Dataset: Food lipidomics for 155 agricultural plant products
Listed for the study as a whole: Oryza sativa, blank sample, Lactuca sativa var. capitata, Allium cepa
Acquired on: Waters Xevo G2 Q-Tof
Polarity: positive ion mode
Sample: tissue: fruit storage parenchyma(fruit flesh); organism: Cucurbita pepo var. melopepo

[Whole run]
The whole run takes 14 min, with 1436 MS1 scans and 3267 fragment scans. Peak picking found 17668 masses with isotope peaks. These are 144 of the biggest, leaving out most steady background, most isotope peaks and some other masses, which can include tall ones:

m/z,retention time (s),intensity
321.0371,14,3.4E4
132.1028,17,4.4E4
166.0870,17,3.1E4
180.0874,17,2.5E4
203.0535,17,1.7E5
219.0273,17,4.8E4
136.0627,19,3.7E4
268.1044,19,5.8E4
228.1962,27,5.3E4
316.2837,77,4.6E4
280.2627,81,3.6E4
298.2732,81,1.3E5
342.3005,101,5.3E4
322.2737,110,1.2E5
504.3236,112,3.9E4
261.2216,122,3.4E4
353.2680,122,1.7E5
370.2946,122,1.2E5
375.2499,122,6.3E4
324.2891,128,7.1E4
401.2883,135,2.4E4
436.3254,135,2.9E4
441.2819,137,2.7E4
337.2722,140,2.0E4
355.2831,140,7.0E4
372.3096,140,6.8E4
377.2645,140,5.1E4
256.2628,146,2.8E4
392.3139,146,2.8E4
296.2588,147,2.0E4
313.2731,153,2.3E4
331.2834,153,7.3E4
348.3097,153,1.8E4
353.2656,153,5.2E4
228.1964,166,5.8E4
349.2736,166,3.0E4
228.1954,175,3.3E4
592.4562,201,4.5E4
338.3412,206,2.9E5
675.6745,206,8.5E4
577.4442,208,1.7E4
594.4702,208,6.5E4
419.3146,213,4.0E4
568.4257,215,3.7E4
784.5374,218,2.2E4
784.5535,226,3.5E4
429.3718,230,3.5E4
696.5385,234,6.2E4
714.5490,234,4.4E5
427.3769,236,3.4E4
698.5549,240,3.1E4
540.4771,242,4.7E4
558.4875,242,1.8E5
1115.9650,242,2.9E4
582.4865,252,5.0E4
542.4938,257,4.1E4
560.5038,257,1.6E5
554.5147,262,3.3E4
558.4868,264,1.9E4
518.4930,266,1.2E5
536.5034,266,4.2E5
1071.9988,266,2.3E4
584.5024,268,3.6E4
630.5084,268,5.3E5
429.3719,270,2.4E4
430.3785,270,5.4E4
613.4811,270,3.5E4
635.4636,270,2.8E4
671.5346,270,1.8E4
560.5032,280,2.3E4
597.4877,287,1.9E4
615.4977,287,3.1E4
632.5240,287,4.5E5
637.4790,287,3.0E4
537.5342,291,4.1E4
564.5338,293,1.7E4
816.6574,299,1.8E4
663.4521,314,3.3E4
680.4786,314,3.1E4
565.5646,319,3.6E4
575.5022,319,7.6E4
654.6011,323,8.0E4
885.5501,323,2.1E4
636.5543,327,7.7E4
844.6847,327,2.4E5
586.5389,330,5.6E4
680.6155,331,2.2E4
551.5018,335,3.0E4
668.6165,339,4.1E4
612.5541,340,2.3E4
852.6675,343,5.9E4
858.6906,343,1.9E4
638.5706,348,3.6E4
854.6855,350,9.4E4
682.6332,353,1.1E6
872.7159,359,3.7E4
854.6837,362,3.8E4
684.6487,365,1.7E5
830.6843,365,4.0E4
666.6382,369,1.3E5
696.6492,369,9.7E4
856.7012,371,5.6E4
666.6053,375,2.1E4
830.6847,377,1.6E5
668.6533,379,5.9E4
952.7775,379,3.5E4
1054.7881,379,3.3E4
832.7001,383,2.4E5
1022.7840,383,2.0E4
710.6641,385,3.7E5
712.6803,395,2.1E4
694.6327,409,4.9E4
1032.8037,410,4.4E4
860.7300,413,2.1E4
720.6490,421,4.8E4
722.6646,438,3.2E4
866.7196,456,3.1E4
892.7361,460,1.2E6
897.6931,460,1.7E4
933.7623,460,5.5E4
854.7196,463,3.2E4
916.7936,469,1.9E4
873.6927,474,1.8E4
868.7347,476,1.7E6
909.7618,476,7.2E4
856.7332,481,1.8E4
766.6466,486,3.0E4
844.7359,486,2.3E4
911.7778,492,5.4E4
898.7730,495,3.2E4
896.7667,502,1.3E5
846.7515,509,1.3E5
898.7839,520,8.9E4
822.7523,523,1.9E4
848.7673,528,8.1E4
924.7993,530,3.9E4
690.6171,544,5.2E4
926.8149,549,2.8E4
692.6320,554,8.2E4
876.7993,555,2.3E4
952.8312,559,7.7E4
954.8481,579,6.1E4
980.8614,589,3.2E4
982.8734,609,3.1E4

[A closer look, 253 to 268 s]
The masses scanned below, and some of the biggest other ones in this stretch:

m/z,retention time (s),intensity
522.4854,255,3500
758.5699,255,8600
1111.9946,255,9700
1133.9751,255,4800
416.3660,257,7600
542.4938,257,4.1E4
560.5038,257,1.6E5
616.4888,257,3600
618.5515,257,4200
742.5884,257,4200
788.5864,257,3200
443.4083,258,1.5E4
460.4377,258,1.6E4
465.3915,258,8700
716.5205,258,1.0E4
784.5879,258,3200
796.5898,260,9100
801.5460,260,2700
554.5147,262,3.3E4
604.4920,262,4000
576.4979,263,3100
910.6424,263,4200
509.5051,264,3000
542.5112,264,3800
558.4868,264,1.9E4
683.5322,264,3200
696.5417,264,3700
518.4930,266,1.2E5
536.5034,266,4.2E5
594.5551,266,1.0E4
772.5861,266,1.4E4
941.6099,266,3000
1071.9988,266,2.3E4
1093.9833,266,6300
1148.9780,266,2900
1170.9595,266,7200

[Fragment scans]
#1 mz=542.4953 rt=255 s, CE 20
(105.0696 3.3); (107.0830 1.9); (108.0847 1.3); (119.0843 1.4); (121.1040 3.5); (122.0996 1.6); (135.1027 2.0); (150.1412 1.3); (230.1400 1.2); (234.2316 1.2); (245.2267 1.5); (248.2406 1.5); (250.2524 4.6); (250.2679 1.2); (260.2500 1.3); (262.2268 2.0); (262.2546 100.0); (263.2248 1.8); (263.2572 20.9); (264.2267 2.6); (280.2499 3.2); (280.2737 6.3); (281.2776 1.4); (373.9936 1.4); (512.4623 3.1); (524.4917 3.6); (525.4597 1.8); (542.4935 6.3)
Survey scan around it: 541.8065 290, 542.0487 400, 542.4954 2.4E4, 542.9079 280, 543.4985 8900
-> Tentatively the lipid Cer 36:4;O2 (C36H65NO3, [M+H-H2O]+). Confidence 0.59.
Peak assignments: 542.4935 = C36H64NO2+ precursor; 262.2546 = C18H32N+; 250.2524 = C17H32N+

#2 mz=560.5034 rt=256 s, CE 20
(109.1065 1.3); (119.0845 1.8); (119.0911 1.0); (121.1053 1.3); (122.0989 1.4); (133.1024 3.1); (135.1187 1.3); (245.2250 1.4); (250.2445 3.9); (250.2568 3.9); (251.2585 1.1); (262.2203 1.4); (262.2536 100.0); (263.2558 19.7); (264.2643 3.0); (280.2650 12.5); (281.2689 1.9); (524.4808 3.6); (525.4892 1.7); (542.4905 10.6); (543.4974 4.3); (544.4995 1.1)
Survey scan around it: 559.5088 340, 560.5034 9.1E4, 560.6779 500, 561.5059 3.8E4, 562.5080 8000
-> Comes out with scan 1, and together they fit one molecule, C36H65NO3, as [M+H-H2O]+ there and [M+H]+ here. Tentatively the lipid Cer 36:4;O2 (C36H65NO3, [M+H]+). Confidence 0.51.
Peak assignments: 542.4905 = C36H64NO2+; 280.2650 = C18H34NO+; 262.2536 = C18H32N+

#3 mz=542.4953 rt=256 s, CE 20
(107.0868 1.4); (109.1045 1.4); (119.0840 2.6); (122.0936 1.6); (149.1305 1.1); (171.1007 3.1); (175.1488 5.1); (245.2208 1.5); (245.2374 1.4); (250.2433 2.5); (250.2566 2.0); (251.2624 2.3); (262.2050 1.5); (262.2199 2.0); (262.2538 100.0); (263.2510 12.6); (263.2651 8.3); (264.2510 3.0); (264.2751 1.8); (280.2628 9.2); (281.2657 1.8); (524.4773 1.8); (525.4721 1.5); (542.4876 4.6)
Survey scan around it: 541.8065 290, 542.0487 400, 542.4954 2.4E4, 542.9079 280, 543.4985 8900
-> Ion formula probably C36H64NO2+. Another ion of the same compound would help confirm this. Confidence 0.82.
Peak assignments: 542.4876 = C36H64NO2+ precursor; 280.2628 = C18H34NO+; 262.2538 = C18H32N+; 175.1488 = C13H19+

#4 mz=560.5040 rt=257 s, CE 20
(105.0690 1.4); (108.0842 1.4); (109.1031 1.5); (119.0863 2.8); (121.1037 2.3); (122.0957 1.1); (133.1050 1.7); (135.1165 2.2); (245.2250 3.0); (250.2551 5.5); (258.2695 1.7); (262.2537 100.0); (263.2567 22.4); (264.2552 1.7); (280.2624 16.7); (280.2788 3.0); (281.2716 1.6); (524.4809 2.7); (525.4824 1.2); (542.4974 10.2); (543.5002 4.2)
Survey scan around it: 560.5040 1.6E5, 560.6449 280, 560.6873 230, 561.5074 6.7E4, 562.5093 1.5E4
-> Elutes with scan 1, and together they fit one molecule, C36H65NO3, as [M+H-H2O]+ there and [M+H]+ here. Tentatively the lipid Cer 36:4;O2 (C36H65NO3, [M+H]+). Confidence 0.51.
Peak assignments: 542.4974 = C36H64NO2+; 280.2624 = C18H34NO+; 262.2537 = C18H32N+; 250.2551 = C17H32N+

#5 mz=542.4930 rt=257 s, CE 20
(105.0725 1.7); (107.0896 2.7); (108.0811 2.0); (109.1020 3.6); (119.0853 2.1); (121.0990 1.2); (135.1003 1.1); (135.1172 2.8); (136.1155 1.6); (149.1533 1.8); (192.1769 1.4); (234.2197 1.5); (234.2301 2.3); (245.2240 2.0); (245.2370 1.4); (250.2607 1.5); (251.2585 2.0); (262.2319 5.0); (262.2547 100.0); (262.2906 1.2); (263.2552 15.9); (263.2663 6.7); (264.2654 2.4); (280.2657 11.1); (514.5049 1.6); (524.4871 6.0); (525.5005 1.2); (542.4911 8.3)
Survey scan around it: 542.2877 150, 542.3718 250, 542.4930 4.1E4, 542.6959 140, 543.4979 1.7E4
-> Tentatively the lipid Cer 36:4;O2 (C36H65NO3, [M+H-H2O]+). Confidence 0.59.
Peak assignments: 542.4911 = C36H64NO2+ precursor; 524.4871 = C36H62NO+; 280.2657 = C18H34NO+; 262.2547 = C18H32N+

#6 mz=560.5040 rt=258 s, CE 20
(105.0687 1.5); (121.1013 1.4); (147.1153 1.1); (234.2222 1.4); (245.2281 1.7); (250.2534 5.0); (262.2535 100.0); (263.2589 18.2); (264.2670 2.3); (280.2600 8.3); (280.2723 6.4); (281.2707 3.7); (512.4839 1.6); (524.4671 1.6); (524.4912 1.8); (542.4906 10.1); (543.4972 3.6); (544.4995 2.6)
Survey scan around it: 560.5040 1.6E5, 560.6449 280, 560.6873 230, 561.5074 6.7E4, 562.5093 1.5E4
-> Comes out with scan 1, and together they fit one molecule, C36H65NO3, as [M+H-H2O]+ there and [M+H]+ here. Tentatively the lipid Cer 36:4;O2 (C36H65NO3, [M+H]+). Confidence 0.50.
Peak assignments: 542.4906 = C36H64NO2+; 262.2535 = C18H32N+; 250.2534 = C17H32N+

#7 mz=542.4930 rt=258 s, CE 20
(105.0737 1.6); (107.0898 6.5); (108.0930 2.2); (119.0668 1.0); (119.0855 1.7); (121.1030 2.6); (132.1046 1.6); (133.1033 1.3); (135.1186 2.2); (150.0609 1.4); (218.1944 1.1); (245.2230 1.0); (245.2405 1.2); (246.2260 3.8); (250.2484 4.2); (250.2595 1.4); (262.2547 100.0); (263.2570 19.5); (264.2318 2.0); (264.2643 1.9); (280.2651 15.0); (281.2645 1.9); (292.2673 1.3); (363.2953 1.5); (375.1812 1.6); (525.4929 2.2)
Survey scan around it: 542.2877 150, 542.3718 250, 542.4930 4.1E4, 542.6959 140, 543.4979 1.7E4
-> Tentatively the lipid Cer 36:4;O2 (C36H65NO3, [M+H-H2O]+). Another ion of the same compound would help confirm this. Confidence 0.53.
Peak assignments: 280.2651 = C18H34NO+; 262.2547 = C18H32N+

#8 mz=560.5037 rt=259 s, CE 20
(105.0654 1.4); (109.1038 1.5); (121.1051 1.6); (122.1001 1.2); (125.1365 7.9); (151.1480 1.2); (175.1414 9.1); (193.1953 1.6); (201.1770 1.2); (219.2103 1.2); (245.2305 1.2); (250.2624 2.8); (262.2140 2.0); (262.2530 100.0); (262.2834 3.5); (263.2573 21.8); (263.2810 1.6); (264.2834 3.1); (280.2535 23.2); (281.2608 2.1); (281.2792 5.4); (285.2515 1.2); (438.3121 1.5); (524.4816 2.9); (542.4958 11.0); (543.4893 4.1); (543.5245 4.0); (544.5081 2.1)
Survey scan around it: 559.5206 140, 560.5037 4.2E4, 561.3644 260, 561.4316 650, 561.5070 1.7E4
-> Elutes with scan 1, and the two masses fit one molecule, C36H65NO3, as [M+H-H2O]+ there and [M+H]+ here. That would make the ion C36H66NO3+.
Peak assignments: 542.4958 = C36H64NO2+; 262.2530 = C18H32N+

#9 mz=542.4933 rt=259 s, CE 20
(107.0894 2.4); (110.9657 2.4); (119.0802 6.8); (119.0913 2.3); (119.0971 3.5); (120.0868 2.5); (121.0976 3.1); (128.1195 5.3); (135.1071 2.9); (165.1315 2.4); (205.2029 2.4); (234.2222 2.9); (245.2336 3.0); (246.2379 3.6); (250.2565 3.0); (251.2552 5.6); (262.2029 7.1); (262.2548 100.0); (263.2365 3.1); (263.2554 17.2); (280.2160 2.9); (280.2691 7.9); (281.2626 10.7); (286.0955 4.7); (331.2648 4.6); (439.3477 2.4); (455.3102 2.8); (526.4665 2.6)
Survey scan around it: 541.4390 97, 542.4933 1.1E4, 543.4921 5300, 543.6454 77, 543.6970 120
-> Ion formula probably C36H64NO2+. Another ion of the same compound would help confirm this. Confidence 0.72.
Peak assignments: 331.2648 = C22H35O2+; 262.2548 = C18H32N+

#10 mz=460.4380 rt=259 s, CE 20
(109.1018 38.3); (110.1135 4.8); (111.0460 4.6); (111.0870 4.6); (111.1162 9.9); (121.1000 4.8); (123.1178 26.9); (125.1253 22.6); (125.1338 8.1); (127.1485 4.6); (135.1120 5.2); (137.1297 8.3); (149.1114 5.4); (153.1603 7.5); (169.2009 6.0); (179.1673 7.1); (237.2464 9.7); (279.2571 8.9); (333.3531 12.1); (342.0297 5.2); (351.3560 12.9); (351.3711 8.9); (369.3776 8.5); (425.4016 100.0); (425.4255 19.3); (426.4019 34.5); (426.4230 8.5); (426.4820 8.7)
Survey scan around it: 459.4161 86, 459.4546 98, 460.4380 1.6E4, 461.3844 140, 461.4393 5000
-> Losses from the precursor: H2O + NH3 to 425.4016. Fragments with one fitting formula: 135.1120 C5H15N2O2+, 125.1338 C9H17+, 123.1178 C9H15+, 111.1162 C8H15+, 109.1018 C8H13+. No confident formula. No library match.

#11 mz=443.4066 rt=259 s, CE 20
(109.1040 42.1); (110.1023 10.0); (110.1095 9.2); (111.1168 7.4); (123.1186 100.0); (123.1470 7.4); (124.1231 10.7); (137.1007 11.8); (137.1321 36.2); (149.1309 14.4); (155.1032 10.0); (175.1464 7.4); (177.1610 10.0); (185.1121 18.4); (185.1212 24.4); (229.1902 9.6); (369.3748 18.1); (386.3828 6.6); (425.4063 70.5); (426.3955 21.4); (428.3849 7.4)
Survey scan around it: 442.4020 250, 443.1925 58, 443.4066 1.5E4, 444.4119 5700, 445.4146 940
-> Ion formula probably C27H55O4+. Some main peaks are unassigned, so the spectrum may be mixed.

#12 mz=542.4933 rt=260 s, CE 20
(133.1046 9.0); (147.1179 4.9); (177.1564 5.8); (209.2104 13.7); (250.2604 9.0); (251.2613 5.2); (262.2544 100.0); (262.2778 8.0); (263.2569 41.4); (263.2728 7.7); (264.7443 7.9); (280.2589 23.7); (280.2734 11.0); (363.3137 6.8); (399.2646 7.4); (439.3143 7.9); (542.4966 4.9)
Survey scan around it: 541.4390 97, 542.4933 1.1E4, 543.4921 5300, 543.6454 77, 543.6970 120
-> Tentatively the lipid Cer 36:4;O2 (C36H65NO3, [M+H-H2O]+). This scan alone may not settle the call. Confidence 0.57.
Peak assignments: 542.4966 = C36H64NO2+ precursor; 263.2728 = C19H35+; 262.2544 = C18H32N+; 147.1179 = C11H15+

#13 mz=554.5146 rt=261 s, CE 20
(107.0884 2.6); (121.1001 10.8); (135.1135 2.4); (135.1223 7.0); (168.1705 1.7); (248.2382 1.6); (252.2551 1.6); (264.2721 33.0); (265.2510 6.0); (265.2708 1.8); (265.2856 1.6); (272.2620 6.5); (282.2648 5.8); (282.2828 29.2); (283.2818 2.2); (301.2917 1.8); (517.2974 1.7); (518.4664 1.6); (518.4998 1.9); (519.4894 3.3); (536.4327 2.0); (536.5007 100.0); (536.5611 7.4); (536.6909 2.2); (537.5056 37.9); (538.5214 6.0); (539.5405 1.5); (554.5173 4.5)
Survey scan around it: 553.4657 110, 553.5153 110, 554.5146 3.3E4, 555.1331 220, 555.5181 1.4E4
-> Tentatively the lipid Cer 34:1;O3 (C34H67NO4, [M+H]+). This scan alone may not settle the call. Confidence 0.54.
Peak assignments: 554.5173 = C34H68NO4+ precursor; 536.5007 = C34H66NO3+; 265.2510 = C18H33O+; 121.1001 = C9H13+

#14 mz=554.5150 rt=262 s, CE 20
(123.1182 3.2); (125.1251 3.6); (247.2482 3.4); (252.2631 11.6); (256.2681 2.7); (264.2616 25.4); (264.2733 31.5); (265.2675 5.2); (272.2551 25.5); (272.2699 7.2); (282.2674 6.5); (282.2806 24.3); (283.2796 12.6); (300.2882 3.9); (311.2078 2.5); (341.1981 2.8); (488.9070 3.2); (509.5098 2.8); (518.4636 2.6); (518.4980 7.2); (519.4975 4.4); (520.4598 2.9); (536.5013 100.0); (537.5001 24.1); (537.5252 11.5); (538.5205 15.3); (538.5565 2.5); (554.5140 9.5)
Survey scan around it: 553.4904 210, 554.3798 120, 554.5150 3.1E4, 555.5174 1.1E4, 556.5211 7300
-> Tentatively the lipid Cer 34:1;O3 (C34H67NO4, [M+H]+). Some main peaks are unassigned, so the spectrum may be mixed.

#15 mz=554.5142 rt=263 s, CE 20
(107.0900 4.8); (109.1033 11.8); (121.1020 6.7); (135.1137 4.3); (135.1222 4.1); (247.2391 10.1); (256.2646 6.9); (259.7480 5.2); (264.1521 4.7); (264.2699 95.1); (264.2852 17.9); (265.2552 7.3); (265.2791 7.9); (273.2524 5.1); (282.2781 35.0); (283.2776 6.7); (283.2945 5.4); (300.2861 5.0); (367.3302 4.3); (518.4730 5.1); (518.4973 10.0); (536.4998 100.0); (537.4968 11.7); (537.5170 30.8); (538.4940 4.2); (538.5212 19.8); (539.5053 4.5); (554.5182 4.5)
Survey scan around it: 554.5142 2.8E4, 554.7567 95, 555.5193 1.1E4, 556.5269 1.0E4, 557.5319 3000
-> Tentatively the lipid Cer 34:1;O3 (C34H67NO4, [M+H]+). Confidence 0.65.
Peak assignments: 554.5182 = C34H68NO4+ precursor; 536.4998 = C34H66NO3+; 518.4973 = C34H64NO2+; 282.2781 = C18H36NO+; 265.2552 = C18H33O+; 264.2699 = C18H34N+; 256.2646 = C16H34NO+; 121.1020 = C9H13+

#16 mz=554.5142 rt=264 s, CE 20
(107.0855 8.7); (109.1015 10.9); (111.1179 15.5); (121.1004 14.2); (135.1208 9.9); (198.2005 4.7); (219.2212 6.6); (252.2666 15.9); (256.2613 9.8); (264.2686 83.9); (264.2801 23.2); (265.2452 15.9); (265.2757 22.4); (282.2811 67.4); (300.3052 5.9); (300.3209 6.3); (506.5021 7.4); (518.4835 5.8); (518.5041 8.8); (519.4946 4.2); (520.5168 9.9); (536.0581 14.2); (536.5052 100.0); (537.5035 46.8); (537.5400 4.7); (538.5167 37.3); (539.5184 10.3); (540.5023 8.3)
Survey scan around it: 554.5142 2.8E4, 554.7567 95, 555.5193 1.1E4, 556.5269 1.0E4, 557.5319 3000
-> Tentatively the lipid Cer 34:1;O3 (C34H67NO4, [M+H]+). Confidence 0.58.
Peak assignments: 540.5023 = C33H66NO4+; 536.5052 = C34H66NO3+; 282.2811 = C18H36NO+; 264.2686 = C18H34N+; 256.2613 = C16H34NO+; 252.2666 = C17H34N+; 121.1004 = C9H13+; 111.1179 = C8H15+; 109.1015 = C8H13+; 107.0855 = C8H11+

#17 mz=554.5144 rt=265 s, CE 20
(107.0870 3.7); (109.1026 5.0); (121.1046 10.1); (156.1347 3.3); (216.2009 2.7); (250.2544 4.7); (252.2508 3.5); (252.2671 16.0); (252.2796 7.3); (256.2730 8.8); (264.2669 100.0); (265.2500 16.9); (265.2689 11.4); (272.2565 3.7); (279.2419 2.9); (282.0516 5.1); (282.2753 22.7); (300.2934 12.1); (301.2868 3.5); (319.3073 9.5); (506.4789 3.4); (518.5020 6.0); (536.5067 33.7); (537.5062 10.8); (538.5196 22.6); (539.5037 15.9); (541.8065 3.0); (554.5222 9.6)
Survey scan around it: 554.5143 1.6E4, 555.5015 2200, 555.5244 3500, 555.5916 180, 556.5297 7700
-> Probably Cer 34:1;O3, C34H67NO4, as [M+H]+. Confidence 0.75.
Peak assignments: 536.5067 = C34H66NO3+; 265.2500 = C18H33O+; 264.2669 = C18H34N+; 252.2671 = C17H34N+; 250.2544 = C17H32N+; 109.1026 = C8H13+

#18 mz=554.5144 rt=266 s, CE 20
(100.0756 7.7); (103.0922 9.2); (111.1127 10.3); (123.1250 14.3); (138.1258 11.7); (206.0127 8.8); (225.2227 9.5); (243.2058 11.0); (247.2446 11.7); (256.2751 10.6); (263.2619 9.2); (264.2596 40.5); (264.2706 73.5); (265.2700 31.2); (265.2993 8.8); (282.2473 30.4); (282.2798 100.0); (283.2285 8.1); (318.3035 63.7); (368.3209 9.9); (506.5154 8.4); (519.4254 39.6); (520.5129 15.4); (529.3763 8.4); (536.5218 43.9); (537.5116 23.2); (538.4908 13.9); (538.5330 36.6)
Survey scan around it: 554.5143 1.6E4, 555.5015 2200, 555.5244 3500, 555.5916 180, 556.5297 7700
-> Ion formula probably C34H68NO4+.

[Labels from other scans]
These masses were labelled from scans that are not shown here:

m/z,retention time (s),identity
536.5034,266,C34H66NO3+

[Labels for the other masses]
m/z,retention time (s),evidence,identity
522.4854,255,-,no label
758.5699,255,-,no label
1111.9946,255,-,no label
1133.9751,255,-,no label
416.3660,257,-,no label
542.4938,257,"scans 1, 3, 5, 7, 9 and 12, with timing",probably [M+H-H2O]+ of the molecule that gives 560.5038 (tentatively Cer 36:4;O2)
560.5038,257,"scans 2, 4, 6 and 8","tentatively Cer 36:4;O2, C36H65NO3 [M+H]+"
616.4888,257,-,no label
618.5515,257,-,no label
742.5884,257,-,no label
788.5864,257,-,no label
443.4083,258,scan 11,"tentatively C27H55O4+ (the spectrum may be mixed), which with 465.3915 and 460.4377 fits [M+H]+ of C27H54O4"
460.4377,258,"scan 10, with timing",probably [M+NH4]+ of the molecule that gives 443.4083 (tentatively C27H54O4)
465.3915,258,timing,probably [M+Na]+ of the molecule that gives 443.4083 (tentatively C27H54O4)
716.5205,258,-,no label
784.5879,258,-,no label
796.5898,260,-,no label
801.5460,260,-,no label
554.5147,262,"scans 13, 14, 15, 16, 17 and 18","likely Cer 34:1;O3, C34H67NO4 [M+H]+"
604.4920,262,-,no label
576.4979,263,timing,probably [M+Na]+ of the molecule that gives 554.5147 (likely Cer 34:1;O3)
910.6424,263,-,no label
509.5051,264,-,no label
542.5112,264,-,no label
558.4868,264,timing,probably [M+Na]+ of the molecule that gives 536.5034 (C34H65NO3)
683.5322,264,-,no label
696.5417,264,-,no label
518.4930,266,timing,probably [M+H-H2O]+ of the molecule that gives 536.5034 (C34H65NO3)
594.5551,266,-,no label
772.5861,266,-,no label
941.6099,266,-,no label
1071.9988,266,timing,probably [2M+H]+ of the molecule that gives 536.5034 (C34H65NO3)
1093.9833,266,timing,probably [2M+Na]+ of the molecule that gives 536.5034 (C34H65NO3)
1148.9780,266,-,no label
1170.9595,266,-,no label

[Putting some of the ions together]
- At 257 s, 2 masses probably come from one molecule, tentatively Cer 36:4;O2 (C36H65NO3): 560.5038 [M+H]+ and 542.4938 [M+H-H2O]+.
- At 258 s, 3 masses probably come from one molecule, C27H54O4: 443.4083 [M+H]+, 465.3915 [M+Na]+ and 460.4377 [M+NH4]+.
- At 262 s, 2 masses probably come from one molecule, likely Cer 34:1;O3 (C34H67NO4): 554.5147 [M+H]+ and 576.4979 [M+Na]+.
- At 266 s, 5 masses probably come from one molecule, C34H65NO3: 536.5034 [M+H]+, 558.4868 [M+Na]+, 518.4930 [M+H-H2O]+, 1071.9988 [2M+H]+ and 1093.9833 [2M+Na]+.